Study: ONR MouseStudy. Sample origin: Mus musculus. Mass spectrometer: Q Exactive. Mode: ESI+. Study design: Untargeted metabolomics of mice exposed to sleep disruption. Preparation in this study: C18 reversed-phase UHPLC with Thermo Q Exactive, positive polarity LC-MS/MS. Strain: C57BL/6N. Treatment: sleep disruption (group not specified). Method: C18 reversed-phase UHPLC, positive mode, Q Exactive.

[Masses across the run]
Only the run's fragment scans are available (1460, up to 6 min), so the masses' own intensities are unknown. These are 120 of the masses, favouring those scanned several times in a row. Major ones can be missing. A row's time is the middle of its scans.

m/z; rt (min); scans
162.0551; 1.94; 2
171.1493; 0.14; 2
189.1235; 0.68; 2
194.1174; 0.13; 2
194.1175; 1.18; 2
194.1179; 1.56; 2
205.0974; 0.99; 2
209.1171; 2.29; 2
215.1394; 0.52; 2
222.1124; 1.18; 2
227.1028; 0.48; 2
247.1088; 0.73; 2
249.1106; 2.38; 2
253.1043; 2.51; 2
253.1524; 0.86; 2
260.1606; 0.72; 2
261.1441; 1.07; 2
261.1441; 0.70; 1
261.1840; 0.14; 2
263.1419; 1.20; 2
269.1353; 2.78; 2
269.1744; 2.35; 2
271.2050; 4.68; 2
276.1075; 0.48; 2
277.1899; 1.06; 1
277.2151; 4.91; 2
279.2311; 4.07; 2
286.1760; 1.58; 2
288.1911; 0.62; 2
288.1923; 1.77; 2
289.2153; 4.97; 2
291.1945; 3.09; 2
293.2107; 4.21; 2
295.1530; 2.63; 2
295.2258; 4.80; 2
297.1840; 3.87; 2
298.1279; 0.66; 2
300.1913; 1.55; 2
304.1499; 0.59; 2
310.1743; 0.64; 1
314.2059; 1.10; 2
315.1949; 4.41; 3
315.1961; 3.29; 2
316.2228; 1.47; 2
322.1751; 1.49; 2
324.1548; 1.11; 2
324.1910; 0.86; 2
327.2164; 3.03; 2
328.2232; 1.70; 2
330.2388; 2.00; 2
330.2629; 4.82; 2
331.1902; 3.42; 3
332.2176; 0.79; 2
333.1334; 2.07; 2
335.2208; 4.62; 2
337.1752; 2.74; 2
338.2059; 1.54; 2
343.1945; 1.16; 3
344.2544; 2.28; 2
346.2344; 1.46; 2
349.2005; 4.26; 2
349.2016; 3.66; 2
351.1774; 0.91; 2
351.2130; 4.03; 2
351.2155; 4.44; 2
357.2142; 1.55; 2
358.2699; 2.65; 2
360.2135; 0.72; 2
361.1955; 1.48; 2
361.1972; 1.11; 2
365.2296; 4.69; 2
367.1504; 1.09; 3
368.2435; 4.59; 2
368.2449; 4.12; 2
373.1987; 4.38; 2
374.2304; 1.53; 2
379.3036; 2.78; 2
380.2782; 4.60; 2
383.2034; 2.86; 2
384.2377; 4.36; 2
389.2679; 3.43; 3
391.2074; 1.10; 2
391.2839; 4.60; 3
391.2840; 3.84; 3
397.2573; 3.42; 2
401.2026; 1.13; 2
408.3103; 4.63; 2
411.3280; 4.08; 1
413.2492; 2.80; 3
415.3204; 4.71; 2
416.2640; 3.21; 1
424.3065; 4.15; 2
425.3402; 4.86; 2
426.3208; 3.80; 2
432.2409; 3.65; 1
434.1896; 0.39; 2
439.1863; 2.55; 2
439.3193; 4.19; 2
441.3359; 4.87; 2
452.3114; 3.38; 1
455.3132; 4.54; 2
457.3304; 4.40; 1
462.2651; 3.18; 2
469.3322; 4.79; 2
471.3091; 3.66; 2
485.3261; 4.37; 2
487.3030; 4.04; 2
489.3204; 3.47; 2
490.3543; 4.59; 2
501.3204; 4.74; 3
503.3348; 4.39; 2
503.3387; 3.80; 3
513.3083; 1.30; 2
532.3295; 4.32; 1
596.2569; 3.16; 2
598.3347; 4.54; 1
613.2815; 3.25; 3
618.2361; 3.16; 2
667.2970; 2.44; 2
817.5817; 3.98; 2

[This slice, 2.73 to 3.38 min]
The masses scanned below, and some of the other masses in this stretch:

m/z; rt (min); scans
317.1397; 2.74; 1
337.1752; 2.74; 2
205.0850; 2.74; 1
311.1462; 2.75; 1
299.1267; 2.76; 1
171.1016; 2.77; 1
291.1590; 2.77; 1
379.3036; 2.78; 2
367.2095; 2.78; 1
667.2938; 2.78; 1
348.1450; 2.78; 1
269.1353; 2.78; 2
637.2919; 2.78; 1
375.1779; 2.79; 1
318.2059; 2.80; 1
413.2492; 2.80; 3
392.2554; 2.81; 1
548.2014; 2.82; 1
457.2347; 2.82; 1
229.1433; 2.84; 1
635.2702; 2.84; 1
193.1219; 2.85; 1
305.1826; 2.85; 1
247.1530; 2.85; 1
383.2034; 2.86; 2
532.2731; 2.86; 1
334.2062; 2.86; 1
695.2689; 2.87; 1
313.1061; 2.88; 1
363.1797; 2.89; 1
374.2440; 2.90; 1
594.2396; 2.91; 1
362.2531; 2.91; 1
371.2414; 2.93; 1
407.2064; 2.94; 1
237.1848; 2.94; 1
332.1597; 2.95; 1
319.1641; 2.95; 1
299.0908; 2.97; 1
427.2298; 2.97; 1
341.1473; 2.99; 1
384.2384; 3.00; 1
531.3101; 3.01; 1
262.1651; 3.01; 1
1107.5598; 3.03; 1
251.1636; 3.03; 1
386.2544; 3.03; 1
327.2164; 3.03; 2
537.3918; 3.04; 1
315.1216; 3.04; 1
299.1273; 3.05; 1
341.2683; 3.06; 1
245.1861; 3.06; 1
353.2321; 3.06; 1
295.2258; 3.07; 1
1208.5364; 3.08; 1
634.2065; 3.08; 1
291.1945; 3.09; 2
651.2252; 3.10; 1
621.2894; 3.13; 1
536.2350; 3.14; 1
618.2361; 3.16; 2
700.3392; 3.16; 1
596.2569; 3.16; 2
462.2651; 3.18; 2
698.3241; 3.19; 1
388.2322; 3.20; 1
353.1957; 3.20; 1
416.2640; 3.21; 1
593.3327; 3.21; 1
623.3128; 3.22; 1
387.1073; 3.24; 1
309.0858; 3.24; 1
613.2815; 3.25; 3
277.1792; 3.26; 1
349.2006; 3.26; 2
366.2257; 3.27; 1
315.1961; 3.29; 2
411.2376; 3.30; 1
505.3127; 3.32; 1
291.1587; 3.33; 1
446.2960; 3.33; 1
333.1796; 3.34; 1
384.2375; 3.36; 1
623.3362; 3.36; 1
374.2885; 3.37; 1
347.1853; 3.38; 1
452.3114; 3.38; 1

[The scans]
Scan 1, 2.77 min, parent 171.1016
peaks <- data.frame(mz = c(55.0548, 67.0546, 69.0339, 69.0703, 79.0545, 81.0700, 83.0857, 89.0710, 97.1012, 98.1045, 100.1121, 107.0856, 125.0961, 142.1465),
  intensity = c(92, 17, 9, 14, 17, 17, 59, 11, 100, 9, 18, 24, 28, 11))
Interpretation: Composition C9H15O3+; not identified further. Class: Lactones.
Peak assignments:
- 55.0548 = C4H7+
- 67.0546 = C5H7+
- 69.0339 = C4H5O+
- 69.0703 = C5H9+
- 79.0545 = C6H7+ (C3H8O3 lost)
- 81.0700 = C6H9+ (C3H6O3 lost)
- 83.0857 = C6H11+ (C3H4O3 lost)
- 97.1012 = C7H13+ (C2H2O3 lost)
- 107.0856 = C8H11+ (CH2O2 + H2O lost)
- 125.0961 = C8H13O+ (CH2O2 lost)

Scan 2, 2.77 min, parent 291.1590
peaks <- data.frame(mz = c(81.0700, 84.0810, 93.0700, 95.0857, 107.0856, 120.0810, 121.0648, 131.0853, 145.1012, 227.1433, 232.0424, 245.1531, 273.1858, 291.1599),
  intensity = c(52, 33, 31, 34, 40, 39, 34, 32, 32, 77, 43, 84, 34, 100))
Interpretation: Precursor loses CH2O2 to 245.1531, CH2O2 + H2O to 227.1433, C6H10O4 to 145.1012. Low-mass fragments fit 145.1012 C11H13+, 131.0853 C10H11+, 120.0810 C8H10N+, 107.0856 C8H11+, 95.0857 C7H11+, 93.0700 C7H9+, 84.0810 C5H10N+, 81.0700 C6H9+.

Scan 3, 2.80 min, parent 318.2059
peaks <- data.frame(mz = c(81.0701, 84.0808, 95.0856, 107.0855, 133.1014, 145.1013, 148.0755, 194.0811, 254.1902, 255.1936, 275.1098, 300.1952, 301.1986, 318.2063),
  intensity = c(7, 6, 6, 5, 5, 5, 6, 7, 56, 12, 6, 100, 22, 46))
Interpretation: Composition C19H28NO3+; not identified further.
Peak assignments:
- 81.0701 = C6H9+
- 84.0808 = C5H10N+
- 95.0856 = C7H11+
- 107.0855 = C8H11+
- 145.1013 = C11H13+
- 148.0755 = C9H10NO+
- 194.0811 = C10H12NO3+
- 254.1902 = C18H24N+ (CH2O2 + H2O lost)
- 300.1952 = C19H26NO2+ (H2O lost)
- 318.2063 = precursor

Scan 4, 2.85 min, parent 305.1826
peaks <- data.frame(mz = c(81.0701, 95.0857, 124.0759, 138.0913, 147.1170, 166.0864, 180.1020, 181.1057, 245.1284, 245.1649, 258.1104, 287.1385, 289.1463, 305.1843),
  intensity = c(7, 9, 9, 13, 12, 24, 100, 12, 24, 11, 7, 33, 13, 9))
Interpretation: Low-mass fragments fit 147.1170 C11H15+, 95.0857 C7H11+, 81.0701 C6H9+.

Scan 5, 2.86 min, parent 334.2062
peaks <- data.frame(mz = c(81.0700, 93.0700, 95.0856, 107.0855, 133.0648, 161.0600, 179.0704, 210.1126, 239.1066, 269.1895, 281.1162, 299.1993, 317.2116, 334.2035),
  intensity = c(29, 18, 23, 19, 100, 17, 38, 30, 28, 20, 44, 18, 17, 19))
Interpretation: Low-mass fragments fit 107.0855 C8H11+, 95.0856 C7H11+, 93.0700 C7H9+, 81.0700 C6H9+.

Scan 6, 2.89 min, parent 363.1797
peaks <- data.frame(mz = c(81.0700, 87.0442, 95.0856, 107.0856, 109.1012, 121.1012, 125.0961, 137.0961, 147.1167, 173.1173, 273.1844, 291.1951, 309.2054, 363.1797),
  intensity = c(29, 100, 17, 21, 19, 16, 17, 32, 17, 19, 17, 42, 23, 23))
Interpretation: Composition C20H27O6+; not identified further.
Candidates for C20H26O6 [M+H]+, with the chance of each:
- CC1=C(CCCCCCCCCCC2=C(C)C(=O)OC2=O)C(=O)OC1=O: 0.07
- bis(furan-2-ylmethyl) decanedioate, O=C(CCCCCCCCC(=O)OCc1ccco1)OCc1ccco1: 0.03
- none of these: 0.90
Peak assignments:
- 81.0700 = C6H9+
- 87.0442 = C4H7O2+
- 95.0856 = C7H11+
- 107.0856 = C8H11+
- 109.1012 = C8H13+
- 125.0961 = C8H13O+
- 137.0961 = C9H13O+
- 147.1167 = C11H15+
- 173.1173 = C9H17O3+
- 273.1844 = C18H25O2+ (C2H2O4 lost)
- 291.1951 = C18H27O3+ (C2O3 lost)
- 363.1797 = precursor

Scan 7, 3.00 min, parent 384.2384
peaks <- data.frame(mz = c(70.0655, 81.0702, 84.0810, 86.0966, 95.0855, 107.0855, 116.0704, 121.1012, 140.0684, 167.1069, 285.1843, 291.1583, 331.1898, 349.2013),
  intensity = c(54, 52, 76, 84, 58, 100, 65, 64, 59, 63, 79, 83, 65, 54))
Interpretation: Ion formula probably C20H34NO6+.
Peak assignments:
- 70.0655 = C4H8N+
- 81.0702 = C6H9+
- 84.0810 = C5H10N+
- 86.0966 = C5H12N+
- 95.0855 = C7H11+
- 107.0855 = C8H11+
- 116.0704 = C5H10NO2+
- 167.1069 = C10H15O2+
- 285.1843 = C19H25O2+
- 291.1583 = C17H23O4+
- 331.1898 = C20H27O4+ (2 H2O + NH3 lost)
- 349.2013 = C20H29O5+ (H2O + NH3 lost)

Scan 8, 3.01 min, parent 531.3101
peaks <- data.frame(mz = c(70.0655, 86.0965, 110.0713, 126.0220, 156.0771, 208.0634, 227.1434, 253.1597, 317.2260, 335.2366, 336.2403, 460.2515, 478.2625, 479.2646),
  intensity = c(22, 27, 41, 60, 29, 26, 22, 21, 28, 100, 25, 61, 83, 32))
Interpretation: [M+NH4]+ of C26H43NO7S; a weak lead is 7-oxo-taurodeoxycholate, CC(CCC(=O)NCCS(=O)(=O)O)C1CCC2C3C(=O)CC4CC(O)CCC4(C)C3CC(O)C12C or something close to it. Class: Steroids and steroid derivatives.
Candidates for C26H43NO7S [M+NH4]+, with the chance of each:
- 7-oxo-taurodeoxycholate, CC(CCC(=O)NCCS(=O)(=O)O)C1CCC2C3C(=O)CC4CC(O)CCC4(C)C3CC(O)C12C: 0.39
- none of these: 0.61
Peak assignments:
- 70.0655 = C4H8N+
- 86.0965 = C5H12N+
- 126.0220 = C2H8NO3S+
- 208.0634 = C7H14NO4S+
- 227.1434 = C16H19O+
- 460.2515 = C26H38NO4S+
- 478.2625 = C26H40NO5S+ (2 H2O + NH3 lost)

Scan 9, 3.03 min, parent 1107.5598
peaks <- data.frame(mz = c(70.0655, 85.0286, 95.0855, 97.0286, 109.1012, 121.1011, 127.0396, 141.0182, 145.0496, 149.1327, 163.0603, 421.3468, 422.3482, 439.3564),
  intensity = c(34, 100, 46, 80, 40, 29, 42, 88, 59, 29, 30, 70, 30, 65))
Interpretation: Low-mass fragments fit 149.1327 C11H17+, 127.0396 C6H7O3+, 109.1012 C8H13+, 95.0855 C7H11+, 85.0286 C4H5O2+, 70.0655 C4H8N+.

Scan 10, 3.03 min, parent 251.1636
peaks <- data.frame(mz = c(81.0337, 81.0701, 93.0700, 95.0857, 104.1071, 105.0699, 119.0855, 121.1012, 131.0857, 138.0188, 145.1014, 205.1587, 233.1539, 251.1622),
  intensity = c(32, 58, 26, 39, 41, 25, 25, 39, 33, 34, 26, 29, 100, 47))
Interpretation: Precursor loses H2O to 233.1539, CH2O2 to 205.1587. Low-mass fragments fit 145.1014 C11H13+, 131.0857 C10H11+, 119.0855 C9H11+, 105.0699 C8H9+, 104.1071 C5H14NO+, 95.0857 C7H11+, 93.0700 C7H9+, 81.0701 C6H9+, 81.0337 C5H5O+.

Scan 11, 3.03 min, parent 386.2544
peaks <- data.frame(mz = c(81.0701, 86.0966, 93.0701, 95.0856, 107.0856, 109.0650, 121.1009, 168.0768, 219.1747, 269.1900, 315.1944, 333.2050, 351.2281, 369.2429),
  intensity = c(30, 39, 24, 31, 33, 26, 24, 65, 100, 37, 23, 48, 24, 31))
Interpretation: Ion formula probably C20H36NO6+. A better scan would help confirm this.
Peak assignments:
- 81.0701 = C6H9+
- 93.0701 = C7H9+
- 95.0856 = C7H11+
- 107.0856 = C8H11+
- 109.0650 = C7H9O+
- 219.1747 = C15H23O+
- 269.1900 = C19H25O+
- 315.1944 = C20H27O3+
- 333.2050 = C20H29O4+ (2 H2O + NH3 lost)

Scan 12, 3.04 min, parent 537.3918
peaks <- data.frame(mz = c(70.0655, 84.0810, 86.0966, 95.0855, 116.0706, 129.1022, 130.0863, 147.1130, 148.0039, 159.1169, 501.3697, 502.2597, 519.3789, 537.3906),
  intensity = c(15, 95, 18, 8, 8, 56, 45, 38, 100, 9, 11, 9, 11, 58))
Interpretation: [M+H]+ of C30H52N2O6; probably Lys-CA, CC(CCC(=O)NC(CCCCN)C(=O)O)C1CCC2C3C(O)CC4CC(O)CCC4(C)C3CC(O)C12C or a near isomer. Class: Steroids and steroid derivatives.
Candidates for C30H52N2O6 [M+H]+, with the chance of each:
- Lys-CA, CC(CCC(=O)NC(CCCCN)C(=O)O)C1CCC2C3C(O)CC4CC(O)CCC4(C)C3CC(O)C12C: 0.30
- none of these: 0.70
Peak assignments:
- 70.0655 = C4H8N+
- 84.0810 = C5H10N+
- 86.0966 = C5H12N+
- 95.0855 = C7H11+
- 116.0706 = C5H10NO2+
- 129.1022 = C6H13N2O+
- 130.0863 = C6H12NO2+
- 147.1130 = C6H15N2O2+
- 159.1169 = C12H15+
- 501.3697 = C30H49N2O4+ (2 H2O lost)
- 519.3789 = C30H51N2O5+ (H2O lost)
- 537.3906 = precursor

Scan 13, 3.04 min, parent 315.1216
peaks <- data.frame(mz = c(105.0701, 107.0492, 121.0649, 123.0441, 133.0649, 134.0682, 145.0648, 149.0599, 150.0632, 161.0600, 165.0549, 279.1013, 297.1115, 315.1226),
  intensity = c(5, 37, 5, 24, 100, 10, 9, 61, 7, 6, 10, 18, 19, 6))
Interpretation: C18H19O5+; most likely C18H18O5 as [M+H]+. No structure assigned. Class: Furanoid lignans.
Candidates for C18H18O5 [M+H]+, with the chance of each:
- 5-Hydroxyenterolactone, O=C1OCC(Cc2cccc(O)c2)C1Cc1cc(O)cc(O)c1: 0.26
- 4'-Hydroxyenterolactone, O=C1OCC(Cc2ccc(O)c(O)c2)C1Cc1cccc(O)c1: 0.10
- 4-Hydroxyenterolactone, O=C1OCC(Cc2cccc(O)c2)C1Cc1ccc(O)c(O)c1: 0.08
- 6'-Hydroxyenterolactone, O=C1OCC(Cc2cc(O)ccc2O)C1Cc1cccc(O)c1: 0.04
- 6-Hydroxyenterolactone, O=C1OCC(Cc2cccc(O)c2)C1Cc1cc(O)ccc1O: 0.04
- none of these: 0.48
Peak assignments:
- 105.0701 = C8H9+
- 107.0492 = C7H7O+
- 121.0649 = C8H9O+
- 123.0441 = C7H7O2+
- 133.0649 = C9H9O+
- 145.0648 = C10H9O+
- 149.0599 = C9H9O2+
- 161.0600 = C10H9O2+
- 165.0549 = C9H9O3+
- 279.1013 = C18H15O3+ (2 H2O lost)
- 297.1115 = C18H17O4+ (H2O lost)
- 315.1226 = precursor

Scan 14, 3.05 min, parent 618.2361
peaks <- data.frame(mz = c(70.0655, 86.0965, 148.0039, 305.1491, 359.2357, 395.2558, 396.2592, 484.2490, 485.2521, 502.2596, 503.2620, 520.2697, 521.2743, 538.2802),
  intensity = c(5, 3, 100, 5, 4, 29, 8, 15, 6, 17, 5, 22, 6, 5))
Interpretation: [M+Na]+ of C26H45NO10S2; a weak lead is 3-Sulfocholyltaurine, CC(CCC(=O)NCCS(=O)(=O)O)C1CCC2C3C(O)CC4CC(OS(=O)(=O)O)CCC4(C)C3CC(O)C12C or something close to it. Class: Steroids and steroid derivatives.
Candidates for C26H45NO10S2 [M+Na]+, with the chance of each:
- 3-Sulfocholyltaurine, CC(CCC(=O)NCCS(=O)(=O)O)C1CCC2C3C(O)CC4CC(OS(=O)(=O)O)CCC4(C)C3CC(O)C12C: 0.14
- CC(CCC(=O)NCCS(=O)(=O)O)C1CCC2C3C(OS(=O)(=O)O)CC4CC(O)CCC4(C)C3CC(O)C12C: 0.09
- CC(CCC(=O)NCCS(=O)(=O)O)C1CCC2C3C(OS(=O)(=O)O)C(O)C4CC(O)CCC4(C)C3CCC12C: 0.07
- none of these: 0.70
Peak assignments:
- 70.0655 = C4H8N+
- 520.2697 = C26H43NNaO6S+ (H2O4S lost)
- 538.2802 = C26H45NNaO7S+ (SO3 lost)

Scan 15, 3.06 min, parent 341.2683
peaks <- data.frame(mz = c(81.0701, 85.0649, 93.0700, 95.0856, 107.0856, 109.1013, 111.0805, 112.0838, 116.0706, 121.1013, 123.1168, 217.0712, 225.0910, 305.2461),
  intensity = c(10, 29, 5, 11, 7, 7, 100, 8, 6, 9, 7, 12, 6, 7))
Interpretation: C20H37O4+; most likely C20H36O4 as [M+H]+. No structure assigned.
Peak assignments:
- 81.0701 = C6H9+
- 85.0649 = C5H9O+
- 93.0700 = C7H9+
- 95.0856 = C7H11+
- 107.0856 = C8H11+
- 109.1013 = C8H13+
- 111.0805 = C7H11O+
- 123.1168 = C9H15+
- 305.2461 = C20H33O2+ (2 H2O lost)

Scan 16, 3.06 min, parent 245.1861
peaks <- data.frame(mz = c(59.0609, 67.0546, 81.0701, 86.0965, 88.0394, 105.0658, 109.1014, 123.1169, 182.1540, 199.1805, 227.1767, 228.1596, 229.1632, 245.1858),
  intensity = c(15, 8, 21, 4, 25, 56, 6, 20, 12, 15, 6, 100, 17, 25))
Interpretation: C12H25N2O3+; most likely C12H24N2O3 as [M+H]+. No structure assigned. Class: Carboxylic acids and derivatives.
Peak assignments:
- 59.0609 = C2H7N2+
- 67.0546 = C5H7+
- 81.0701 = C6H9+
- 86.0965 = C5H12N+
- 88.0394 = C3H6NO2+
- 105.0658 = C3H9N2O2+
- 109.1014 = C8H13+
- 123.1169 = C9H15+
- 182.1540 = C11H20NO+ (CH5NO2 lost)
- 199.1805 = C11H23N2O+ (CH2O2 lost)
- 227.1767 = C12H23N2O2+ (H2O lost)
- 228.1596 = C12H22NO3+ (NH3 lost)
- 245.1858 = precursor

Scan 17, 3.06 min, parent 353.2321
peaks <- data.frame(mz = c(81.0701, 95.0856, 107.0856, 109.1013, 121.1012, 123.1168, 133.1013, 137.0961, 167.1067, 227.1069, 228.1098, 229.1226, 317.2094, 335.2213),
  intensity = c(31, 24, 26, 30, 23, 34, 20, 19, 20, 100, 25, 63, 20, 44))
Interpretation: C20H33O5+; most likely C20H32O5 as [M+H]+. No structure assigned. A better scan would help confirm this.
Peak assignments:
- 81.0701 = C6H9+
- 95.0856 = C7H11+
- 107.0856 = C8H11+
- 109.1013 = C8H13+
- 123.1168 = C9H15+
- 137.0961 = C9H13O+
- 167.1067 = C10H15O2+
- 317.2094 = C20H29O3+ (2 H2O lost)
- 335.2213 = C20H31O4+ (H2O lost)

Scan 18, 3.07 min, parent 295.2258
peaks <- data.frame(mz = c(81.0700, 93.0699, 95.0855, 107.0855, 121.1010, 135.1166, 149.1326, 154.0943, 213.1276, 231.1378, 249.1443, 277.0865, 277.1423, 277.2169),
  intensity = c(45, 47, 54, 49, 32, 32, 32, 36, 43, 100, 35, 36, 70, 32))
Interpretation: Low-mass fragments fit 149.1326 C11H17+, 135.1166 C10H15+, 107.0855 C8H11+, 95.0855 C7H11+, 93.0699 C7H9+, 81.0700 C6H9+.

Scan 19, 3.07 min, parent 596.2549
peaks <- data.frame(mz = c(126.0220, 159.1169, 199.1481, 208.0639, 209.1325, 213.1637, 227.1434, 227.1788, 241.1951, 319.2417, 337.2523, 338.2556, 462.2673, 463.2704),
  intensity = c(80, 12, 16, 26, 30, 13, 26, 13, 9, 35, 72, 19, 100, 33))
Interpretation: Elutes with scan 14, and together they fit one molecule, C26H45NO10S2, as [M+Na]+ there and [M+H]+ here. [M+H]+ of C26H45NO10S2; a weak lead is 3-Sulfocholyltaurine, CC(CCC(=O)NCCS(=O)(=O)O)C1CCC2C3C(O)CC4CC(OS(=O)(=O)O)CCC4(C)C3CC(O)C12C or something close to it. Class: Steroids and steroid derivatives.
Candidates for C26H45NO10S2 [M+H]+, with the chance of each:
- 3-Sulfocholyltaurine, CC(CCC(=O)NCCS(=O)(=O)O)C1CCC2C3C(O)CC4CC(OS(=O)(=O)O)CCC4(C)C3CC(O)C12C: 0.40
- CC(CCC(=O)NCCS(=O)(=O)O)C1CCC2C3C(OS(=O)(=O)O)CC4CC(O)CCC4(C)C3CC(O)C12C: 0.13
- CC(CCC(=O)NCCS(=O)(=O)O)C1CCC2C3C(OS(=O)(=O)O)C(O)C4CC(O)CCC4(C)C3CCC12C: 0.06
- none of these: 0.41
Peak assignments:
- 126.0220 = C2H8NO3S+
- 159.1169 = C12H15+
- 199.1481 = C15H19+
- 208.0639 = C7H14NO4S+
- 209.1325 = C16H17+
- 213.1637 = C16H21+
- 227.1434 = C16H19O+
- 227.1788 = C17H23+
- 241.1951 = C18H25+
- 319.2417 = C24H31+
- 337.2523 = C24H33O+
- 462.2673 = C22H40NO9+

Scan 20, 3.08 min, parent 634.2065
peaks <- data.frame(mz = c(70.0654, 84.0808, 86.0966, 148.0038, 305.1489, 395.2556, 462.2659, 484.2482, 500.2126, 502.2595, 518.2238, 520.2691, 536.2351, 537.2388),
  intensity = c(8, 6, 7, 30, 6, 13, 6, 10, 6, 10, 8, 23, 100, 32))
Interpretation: Elutes with scan 14, and together they fit one molecule, C26H45NO10S2, as [M+Na]+ there and [M+K]+ here. Going by this scan only: Low-mass fragments fit 86.0966 C5H12N+, 84.0808 C5H10N+, 70.0654 C4H8N+.

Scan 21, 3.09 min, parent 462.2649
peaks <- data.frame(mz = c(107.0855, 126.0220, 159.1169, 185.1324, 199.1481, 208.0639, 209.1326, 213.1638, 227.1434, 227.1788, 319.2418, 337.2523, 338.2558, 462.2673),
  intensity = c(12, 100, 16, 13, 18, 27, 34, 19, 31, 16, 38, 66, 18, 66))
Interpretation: Ion formula probably C26H40NO4S+. May be an in-source fragment.
Peak assignments:
- 107.0855 = C8H11+
- 126.0220 = C2H8NO3S+
- 159.1169 = C12H15+
- 185.1324 = C14H17+
- 199.1481 = C15H19+
- 208.0639 = C7H14NO4S+
- 209.1326 = C16H17+
- 213.1638 = C16H21+
- 227.1434 = C16H19O+
- 227.1788 = C17H23+
- 319.2418 = C24H31+
- 337.2523 = C24H33O+
- 462.2673 = precursor

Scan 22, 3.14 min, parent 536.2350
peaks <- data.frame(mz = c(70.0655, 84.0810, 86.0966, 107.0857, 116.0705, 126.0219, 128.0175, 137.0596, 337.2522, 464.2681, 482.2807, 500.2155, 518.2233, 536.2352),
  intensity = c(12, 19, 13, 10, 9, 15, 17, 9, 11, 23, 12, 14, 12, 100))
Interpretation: Precursor loses H2O to 518.2233, 2 H2O to 500.2155. Low-mass fragments fit 116.0705 C5H10NO2+, 107.0857 C8H11+, 86.0966 C5H12N+, 84.0810 C5H10N+, 70.0655 C4H8N+.

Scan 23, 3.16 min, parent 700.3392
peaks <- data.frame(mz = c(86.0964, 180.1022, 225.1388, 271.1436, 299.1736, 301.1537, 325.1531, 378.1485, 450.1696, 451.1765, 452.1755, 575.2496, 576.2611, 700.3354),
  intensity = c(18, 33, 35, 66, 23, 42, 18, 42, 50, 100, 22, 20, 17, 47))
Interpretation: Low-mass fragments fit 86.0964 C5H12N+.

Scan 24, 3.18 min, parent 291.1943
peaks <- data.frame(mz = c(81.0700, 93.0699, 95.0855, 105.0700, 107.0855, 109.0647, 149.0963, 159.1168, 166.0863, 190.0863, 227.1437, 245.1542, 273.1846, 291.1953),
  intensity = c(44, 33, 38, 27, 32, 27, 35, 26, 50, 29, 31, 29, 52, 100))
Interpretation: Composition C18H27O3+; not identified further. A better scan would help confirm this.
Peak assignments:
- 81.0700 = C6H9+
- 93.0699 = C7H9+
- 95.0855 = C7H11+
- 105.0700 = C8H9+
- 107.0855 = C8H11+
- 109.0647 = C7H9O+
- 149.0963 = C10H13O+
- 159.1168 = C12H15+
- 227.1437 = C16H19O+
- 245.1542 = C16H21O2+ (C2H6O lost)
- 273.1846 = C18H25O2+ (H2O lost)
- 291.1953 = precursor

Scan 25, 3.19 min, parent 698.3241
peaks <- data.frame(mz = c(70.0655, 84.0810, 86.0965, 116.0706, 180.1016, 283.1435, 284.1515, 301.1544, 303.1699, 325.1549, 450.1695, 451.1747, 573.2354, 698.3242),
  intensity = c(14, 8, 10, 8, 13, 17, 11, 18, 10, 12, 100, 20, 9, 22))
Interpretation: C35H48N5O8S+; most likely C35H47N5O8S as [M+H]+. No structure assigned. Class: Tetrapyrroles and derivatives.
Peak assignments:
- 70.0655 = C4H8N+
- 84.0810 = C5H10N+
- 86.0965 = C5H12N+
- 116.0706 = C5H10NO2+
- 180.1016 = C10H14NO2+
- 303.1699 = C17H23N2O3+
- 450.1695 = C21H28N3O6S+
- 573.2354 = C28H37N4O7S+
- 698.3242 = precursor

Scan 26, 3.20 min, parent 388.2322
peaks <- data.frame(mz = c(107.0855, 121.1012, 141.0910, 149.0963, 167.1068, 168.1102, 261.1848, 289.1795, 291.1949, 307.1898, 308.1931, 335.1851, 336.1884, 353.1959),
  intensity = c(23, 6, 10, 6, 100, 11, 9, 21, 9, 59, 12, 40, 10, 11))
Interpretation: C19H34NO7+; most likely C19H30O7 as [M+NH4]+. No structure assigned.
Peak assignments:
- 107.0855 = C8H11+
- 141.0910 = C8H13O2+
- 149.0963 = C10H13O+
- 167.1068 = C10H15O2+
- 261.1848 = C17H25O2+
- 289.1795 = C18H25O3+
- 291.1949 = C18H27O3+
- 307.1898 = C18H27O4+
- 335.1851 = C19H27O5+ (2 H2O + NH3 lost)
- 353.1959 = C19H29O6+ (H2O + NH3 lost)

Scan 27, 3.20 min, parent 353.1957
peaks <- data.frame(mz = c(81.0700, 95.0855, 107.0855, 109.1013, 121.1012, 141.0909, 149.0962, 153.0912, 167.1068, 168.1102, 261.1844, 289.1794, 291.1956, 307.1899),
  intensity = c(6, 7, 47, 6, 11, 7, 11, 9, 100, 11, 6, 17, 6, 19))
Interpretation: Comes out with scan 26, and the two masses fit one molecule, C19H30O7, as [M+NH4]+ there and [M+H-H2O]+ here. So this ion is probably C19H29O6+.
Peak assignments:
- 81.0700 = C6H9+
- 95.0855 = C7H11+
- 107.0855 = C8H11+
- 109.1013 = C8H13+
- 141.0909 = C8H13O2+
- 149.0962 = C10H13O+
- 153.0912 = C9H13O2+
- 167.1068 = C10H15O2+
- 261.1844 = C17H25O2+ (C2H4O4 lost)
- 289.1794 = C18H25O3+ (CH2O2 + H2O lost)
- 291.1956 = C18H27O3+ (CH2O3 lost)
- 307.1899 = C18H27O4+ (CH2O2 lost)

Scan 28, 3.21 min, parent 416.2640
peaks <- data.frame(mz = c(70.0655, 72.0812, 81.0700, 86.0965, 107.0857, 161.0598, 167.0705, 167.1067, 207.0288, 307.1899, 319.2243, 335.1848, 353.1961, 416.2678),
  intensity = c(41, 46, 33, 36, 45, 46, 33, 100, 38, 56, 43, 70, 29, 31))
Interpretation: Ion formula probably C21H38NO7+.
Peak assignments:
- 70.0655 = C4H8N+
- 72.0812 = C4H10N+
- 81.0700 = C6H9+
- 86.0965 = C5H12N+
- 107.0857 = C8H11+
- 161.0598 = C10H9O2+
- 167.0705 = C9H11O3+
- 167.1067 = C10H15O2+
- 207.0288 = C10H7O5+
- 307.1899 = C18H27O4+
- 335.1848 = C19H27O5+
- 353.1961 = C19H29O6+
- 416.2678 = precursor

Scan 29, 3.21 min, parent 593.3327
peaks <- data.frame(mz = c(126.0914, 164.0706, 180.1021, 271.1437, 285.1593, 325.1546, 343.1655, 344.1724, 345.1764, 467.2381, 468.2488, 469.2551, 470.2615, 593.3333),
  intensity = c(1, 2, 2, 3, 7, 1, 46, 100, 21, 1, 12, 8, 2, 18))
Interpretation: C33H45N4O6+; most likely C33H44N4O6 as [M+H]+. No structure assigned. Class: Tetrapyrroles and derivatives.
Candidates for C33H44N4O6 [M+H]+, with the chance of each:
- CCC1=C(C)C(Cc2[nH]c(C=C3N=C(CC4NC(=O)C(C)C4CC)C(C)=C3CCC(=O)O)c(CCC(=O)O)c2C)NC1=O (in silico): 0.16
- none of these: 0.84
Peak assignments:
- 285.1593 = C17H21N2O2+
- 343.1655 = C19H23N2O4+
- 344.1724 = C19H24N2O4+•
- 468.2488 = C26H34N3O5+
- 593.3333 = precursor

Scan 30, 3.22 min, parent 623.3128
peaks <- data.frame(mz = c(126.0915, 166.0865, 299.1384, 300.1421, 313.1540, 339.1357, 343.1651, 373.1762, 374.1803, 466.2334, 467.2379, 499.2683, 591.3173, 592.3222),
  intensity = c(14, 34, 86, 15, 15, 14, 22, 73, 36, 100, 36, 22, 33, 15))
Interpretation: No confident match or formula.

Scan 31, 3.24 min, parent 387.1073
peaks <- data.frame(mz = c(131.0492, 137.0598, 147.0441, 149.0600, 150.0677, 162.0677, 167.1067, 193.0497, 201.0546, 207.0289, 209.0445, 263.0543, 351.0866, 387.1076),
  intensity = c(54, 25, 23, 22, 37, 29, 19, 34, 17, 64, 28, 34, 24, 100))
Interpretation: C20H19O8+; most likely C20H18O8 as [M+H]+. No structure assigned. Class: Coumarinolignans.
Candidates for C20H18O8 [M+H]+, with the chance of each:
- Cleomiscosin B, COc1cc(C2Oc3c(c(OC)cc4ccc(=O)oc34)OC2CO)ccc1O: 0.13
- Cleomiscosin A, COc1cc(C2Oc3c(OC)cc4ccc(=O)oc4c3OC2CO)ccc1O: 0.12
- none of these: 0.75
Peak assignments:
- 131.0492 = C9H7O+
- 137.0598 = C8H9O2+
- 147.0441 = C9H7O2+
- 149.0600 = C9H9O2+
- 150.0677 = C9H10O2+•
- 162.0677 = C10H10O2+•
- 193.0497 = C10H9O4+
- 201.0546 = C12H9O3+
- 207.0289 = C10H7O5+
- 209.0445 = C10H9O5+
- 263.0543 = C13H11O6+
- 351.0866 = C20H15O6+ (2 H2O lost)
- 387.1076 = precursor

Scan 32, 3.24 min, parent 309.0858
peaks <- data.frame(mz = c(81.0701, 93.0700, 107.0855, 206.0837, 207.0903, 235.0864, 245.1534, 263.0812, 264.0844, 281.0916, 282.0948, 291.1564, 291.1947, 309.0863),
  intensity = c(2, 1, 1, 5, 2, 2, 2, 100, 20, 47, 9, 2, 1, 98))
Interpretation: [M+H]+ of C17H12N2O4, probably Flazin, O=C(O)c1cc2c([nH]c3ccccc32)c(-c2ccc(CO)o2)n1.
Candidates for C17H12N2O4 [M+H]+, with the chance of each:
- Flazin, O=C(O)c1cc2c([nH]c3ccccc32)c(-c2ccc(CO)o2)n1: 0.75
- none of these: 0.25
Peak assignments:
- 263.0812 = C16H11N2O2+ (CH2O2 lost)
- 281.0916 = C16H13N2O3+ (CO lost)
- 309.0863 = precursor

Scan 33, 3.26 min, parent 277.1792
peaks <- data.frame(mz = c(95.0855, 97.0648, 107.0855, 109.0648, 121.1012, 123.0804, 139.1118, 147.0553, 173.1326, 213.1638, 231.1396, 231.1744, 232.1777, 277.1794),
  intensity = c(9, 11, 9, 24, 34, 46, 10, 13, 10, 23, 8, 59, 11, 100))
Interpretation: Composition C17H25O3+; not identified further.
Candidates for C17H24O3 [M+H]+, with the chance of each:
- 13-Keto-8(14)-Podocarpen-18-oic acid, CC1(C(=O)O)CCCC2(C)C3CCC(=O)C=C3CCC12: 0.26
- none of these: 0.74
Peak assignments:
- 95.0855 = C7H11+
- 97.0648 = C6H9O+
- 107.0855 = C8H11+
- 109.0648 = C7H9O+
- 123.0804 = C8H11O+
- 139.1118 = C9H15O+
- 173.1326 = C13H17+
- 213.1638 = C16H21+ (CH2O2 + H2O lost)
- 231.1744 = C16H23O+ (CH2O2 lost)
- 277.1794 = precursor

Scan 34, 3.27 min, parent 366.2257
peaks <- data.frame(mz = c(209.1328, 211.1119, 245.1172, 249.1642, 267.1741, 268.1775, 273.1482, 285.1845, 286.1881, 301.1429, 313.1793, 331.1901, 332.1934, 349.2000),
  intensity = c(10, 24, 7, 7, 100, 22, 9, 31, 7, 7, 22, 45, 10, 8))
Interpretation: C20H32NO5+; most likely C20H28O5 as [M+NH4]+. No structure assigned. Class: Prenol lipids.
Peak assignments:
- 249.1642 = C19H21+
- 267.1741 = C19H23O+
- 273.1482 = C17H21O3+
- 285.1845 = C19H25O2+
- 313.1793 = C20H25O3+ (2 H2O + NH3 lost)
- 331.1901 = C20H27O4+ (H2O + NH3 lost)
- 349.2000 = C20H29O5+ (NH3 lost)

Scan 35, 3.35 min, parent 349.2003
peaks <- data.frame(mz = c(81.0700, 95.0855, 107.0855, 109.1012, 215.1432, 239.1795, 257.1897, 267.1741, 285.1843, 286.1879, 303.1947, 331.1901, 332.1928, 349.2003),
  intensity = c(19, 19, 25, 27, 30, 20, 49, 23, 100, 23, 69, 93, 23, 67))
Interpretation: Elutes with scan 34, and together they fit one molecule, C20H28O5, as [M+NH4]+ there and [M+H]+ here. That would make the ion C20H29O5+.
Peak assignments:
- 81.0700 = C6H9+
- 95.0855 = C7H11+
- 107.0855 = C8H11+
- 109.1012 = C8H13+
- 215.1432 = C15H19O+
- 239.1795 = C18H23+
- 257.1897 = C18H25O+ (C2H4O4 lost)
- 267.1741 = C19H23O+
- 285.1843 = C19H25O2+ (CH2O2 + H2O lost)
- 303.1947 = C19H27O3+ (CH2O2 lost)
- 331.1901 = C20H27O4+ (H2O lost)
- 349.2003 = precursor

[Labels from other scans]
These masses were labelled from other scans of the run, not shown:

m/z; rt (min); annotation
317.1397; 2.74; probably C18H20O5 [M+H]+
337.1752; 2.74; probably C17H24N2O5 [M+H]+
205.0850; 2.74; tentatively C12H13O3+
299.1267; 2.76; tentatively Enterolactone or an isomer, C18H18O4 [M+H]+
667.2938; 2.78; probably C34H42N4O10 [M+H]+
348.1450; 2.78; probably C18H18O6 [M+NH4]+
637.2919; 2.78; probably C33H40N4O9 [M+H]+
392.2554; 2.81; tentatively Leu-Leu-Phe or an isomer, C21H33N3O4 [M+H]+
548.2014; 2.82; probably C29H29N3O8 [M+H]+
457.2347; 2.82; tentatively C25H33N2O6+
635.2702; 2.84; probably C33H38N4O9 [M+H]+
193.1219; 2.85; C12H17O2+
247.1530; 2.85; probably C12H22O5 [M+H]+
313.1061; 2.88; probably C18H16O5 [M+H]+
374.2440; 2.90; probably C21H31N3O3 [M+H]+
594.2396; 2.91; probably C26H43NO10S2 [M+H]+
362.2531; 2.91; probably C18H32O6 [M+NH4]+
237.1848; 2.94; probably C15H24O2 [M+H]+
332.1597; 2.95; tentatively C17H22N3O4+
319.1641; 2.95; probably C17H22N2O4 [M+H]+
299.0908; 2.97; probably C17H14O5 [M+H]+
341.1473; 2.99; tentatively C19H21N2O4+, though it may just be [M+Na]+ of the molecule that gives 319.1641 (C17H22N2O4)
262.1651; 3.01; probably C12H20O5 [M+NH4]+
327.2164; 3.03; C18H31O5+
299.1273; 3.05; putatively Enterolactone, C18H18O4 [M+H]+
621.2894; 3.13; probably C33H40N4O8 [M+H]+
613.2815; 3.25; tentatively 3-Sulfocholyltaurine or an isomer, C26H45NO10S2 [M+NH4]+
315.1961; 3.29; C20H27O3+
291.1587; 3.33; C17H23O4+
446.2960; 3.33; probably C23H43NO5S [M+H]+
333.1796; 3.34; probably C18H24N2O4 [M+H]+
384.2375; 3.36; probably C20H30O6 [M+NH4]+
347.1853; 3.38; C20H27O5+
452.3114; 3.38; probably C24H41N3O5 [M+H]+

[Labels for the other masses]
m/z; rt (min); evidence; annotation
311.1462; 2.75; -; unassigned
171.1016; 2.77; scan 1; C9H15O3+
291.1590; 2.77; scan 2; unassigned
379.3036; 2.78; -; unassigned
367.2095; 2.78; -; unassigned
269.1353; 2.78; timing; probably [M+Na]+ of the molecule that gives 247.1530 (C12H22O5)
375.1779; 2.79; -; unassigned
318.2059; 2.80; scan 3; C19H28NO3+
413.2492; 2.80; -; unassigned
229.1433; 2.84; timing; probably [M+H-H2O]+ of the molecule that gives 247.1530 (C12H22O5)
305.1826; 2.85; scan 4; unassigned
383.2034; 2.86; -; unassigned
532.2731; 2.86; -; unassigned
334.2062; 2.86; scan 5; unassigned
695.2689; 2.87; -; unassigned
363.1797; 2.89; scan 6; C20H27O6+
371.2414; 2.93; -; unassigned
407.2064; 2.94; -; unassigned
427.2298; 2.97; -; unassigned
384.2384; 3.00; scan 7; tentatively C20H34NO6+
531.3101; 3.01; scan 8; tentatively 7-oxo-taurodeoxycholate or an isomer, C26H43NO7S [M+NH4]+
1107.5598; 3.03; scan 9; unassigned
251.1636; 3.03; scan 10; unassigned
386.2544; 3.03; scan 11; tentatively C20H36NO6+
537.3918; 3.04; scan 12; likely Lys-CA or an isomer, C30H52N2O6 [M+H]+
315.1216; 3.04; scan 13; probably C18H18O5 [M+H]+
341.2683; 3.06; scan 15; probably C20H36O4 [M+H]+
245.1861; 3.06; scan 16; probably C12H24N2O3 [M+H]+
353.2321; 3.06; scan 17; probably C20H32O5 [M+H]+
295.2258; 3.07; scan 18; unassigned
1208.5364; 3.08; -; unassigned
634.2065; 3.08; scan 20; unassigned
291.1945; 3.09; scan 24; probably C18H27O3+
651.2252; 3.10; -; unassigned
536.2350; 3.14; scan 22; unassigned
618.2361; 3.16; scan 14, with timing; probably [M+Na]+ of the molecule that gives 596.2569 (tentatively 3-Sulfocholyltaurine or an isomer)
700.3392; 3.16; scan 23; unassigned
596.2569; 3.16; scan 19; tentatively 3-Sulfocholyltaurine or an isomer, C26H45NO10S2 [M+H]+
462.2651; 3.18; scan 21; tentatively C26H40NO4S+
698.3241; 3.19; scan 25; probably C35H47N5O8S [M+H]+
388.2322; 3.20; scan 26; probably C19H30O7 [M+NH4]+
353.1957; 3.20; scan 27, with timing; probably [M+H-H2O]+ of the molecule that gives 388.2322 (C19H30O7)
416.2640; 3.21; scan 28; tentatively C21H38NO7+
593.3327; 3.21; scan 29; probably C33H44N4O6 [M+H]+
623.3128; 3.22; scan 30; unassigned
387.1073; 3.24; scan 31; probably C20H18O8 [M+H]+
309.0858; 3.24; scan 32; likely Flazin, C17H12N2O4 [M+H]+
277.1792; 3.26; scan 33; C17H25O3+
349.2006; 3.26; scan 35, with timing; probably [M+H]+ of the molecule that gives 366.2257 (C20H28O5)
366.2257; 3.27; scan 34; probably C20H28O5 [M+NH4]+
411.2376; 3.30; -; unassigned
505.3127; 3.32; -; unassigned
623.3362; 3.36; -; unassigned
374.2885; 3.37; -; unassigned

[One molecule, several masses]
- At 2.85 min, 3 masses probably come from one molecule, C12H22O5: 247.1530 [M+H]+, 269.1353 [M+Na]+ and 229.1433 [M+H-H2O]+.
- At 3.16 min, 2 masses probably come from one molecule, tentatively 3-Sulfocholyltaurine or an isomer (C26H45NO10S2): 596.2569 [M+H]+ and 618.2361 [M+Na]+.
- At 3.20 min, 2 masses probably come from one molecule, C19H30O7: 388.2322 [M+NH4]+ and 353.1957 [M+H-H2O]+.
- At 3.27 min, 2 masses probably come from one molecule, C20H28O5: 366.2257 [M+NH4]+ and 349.2006 [M+H]+.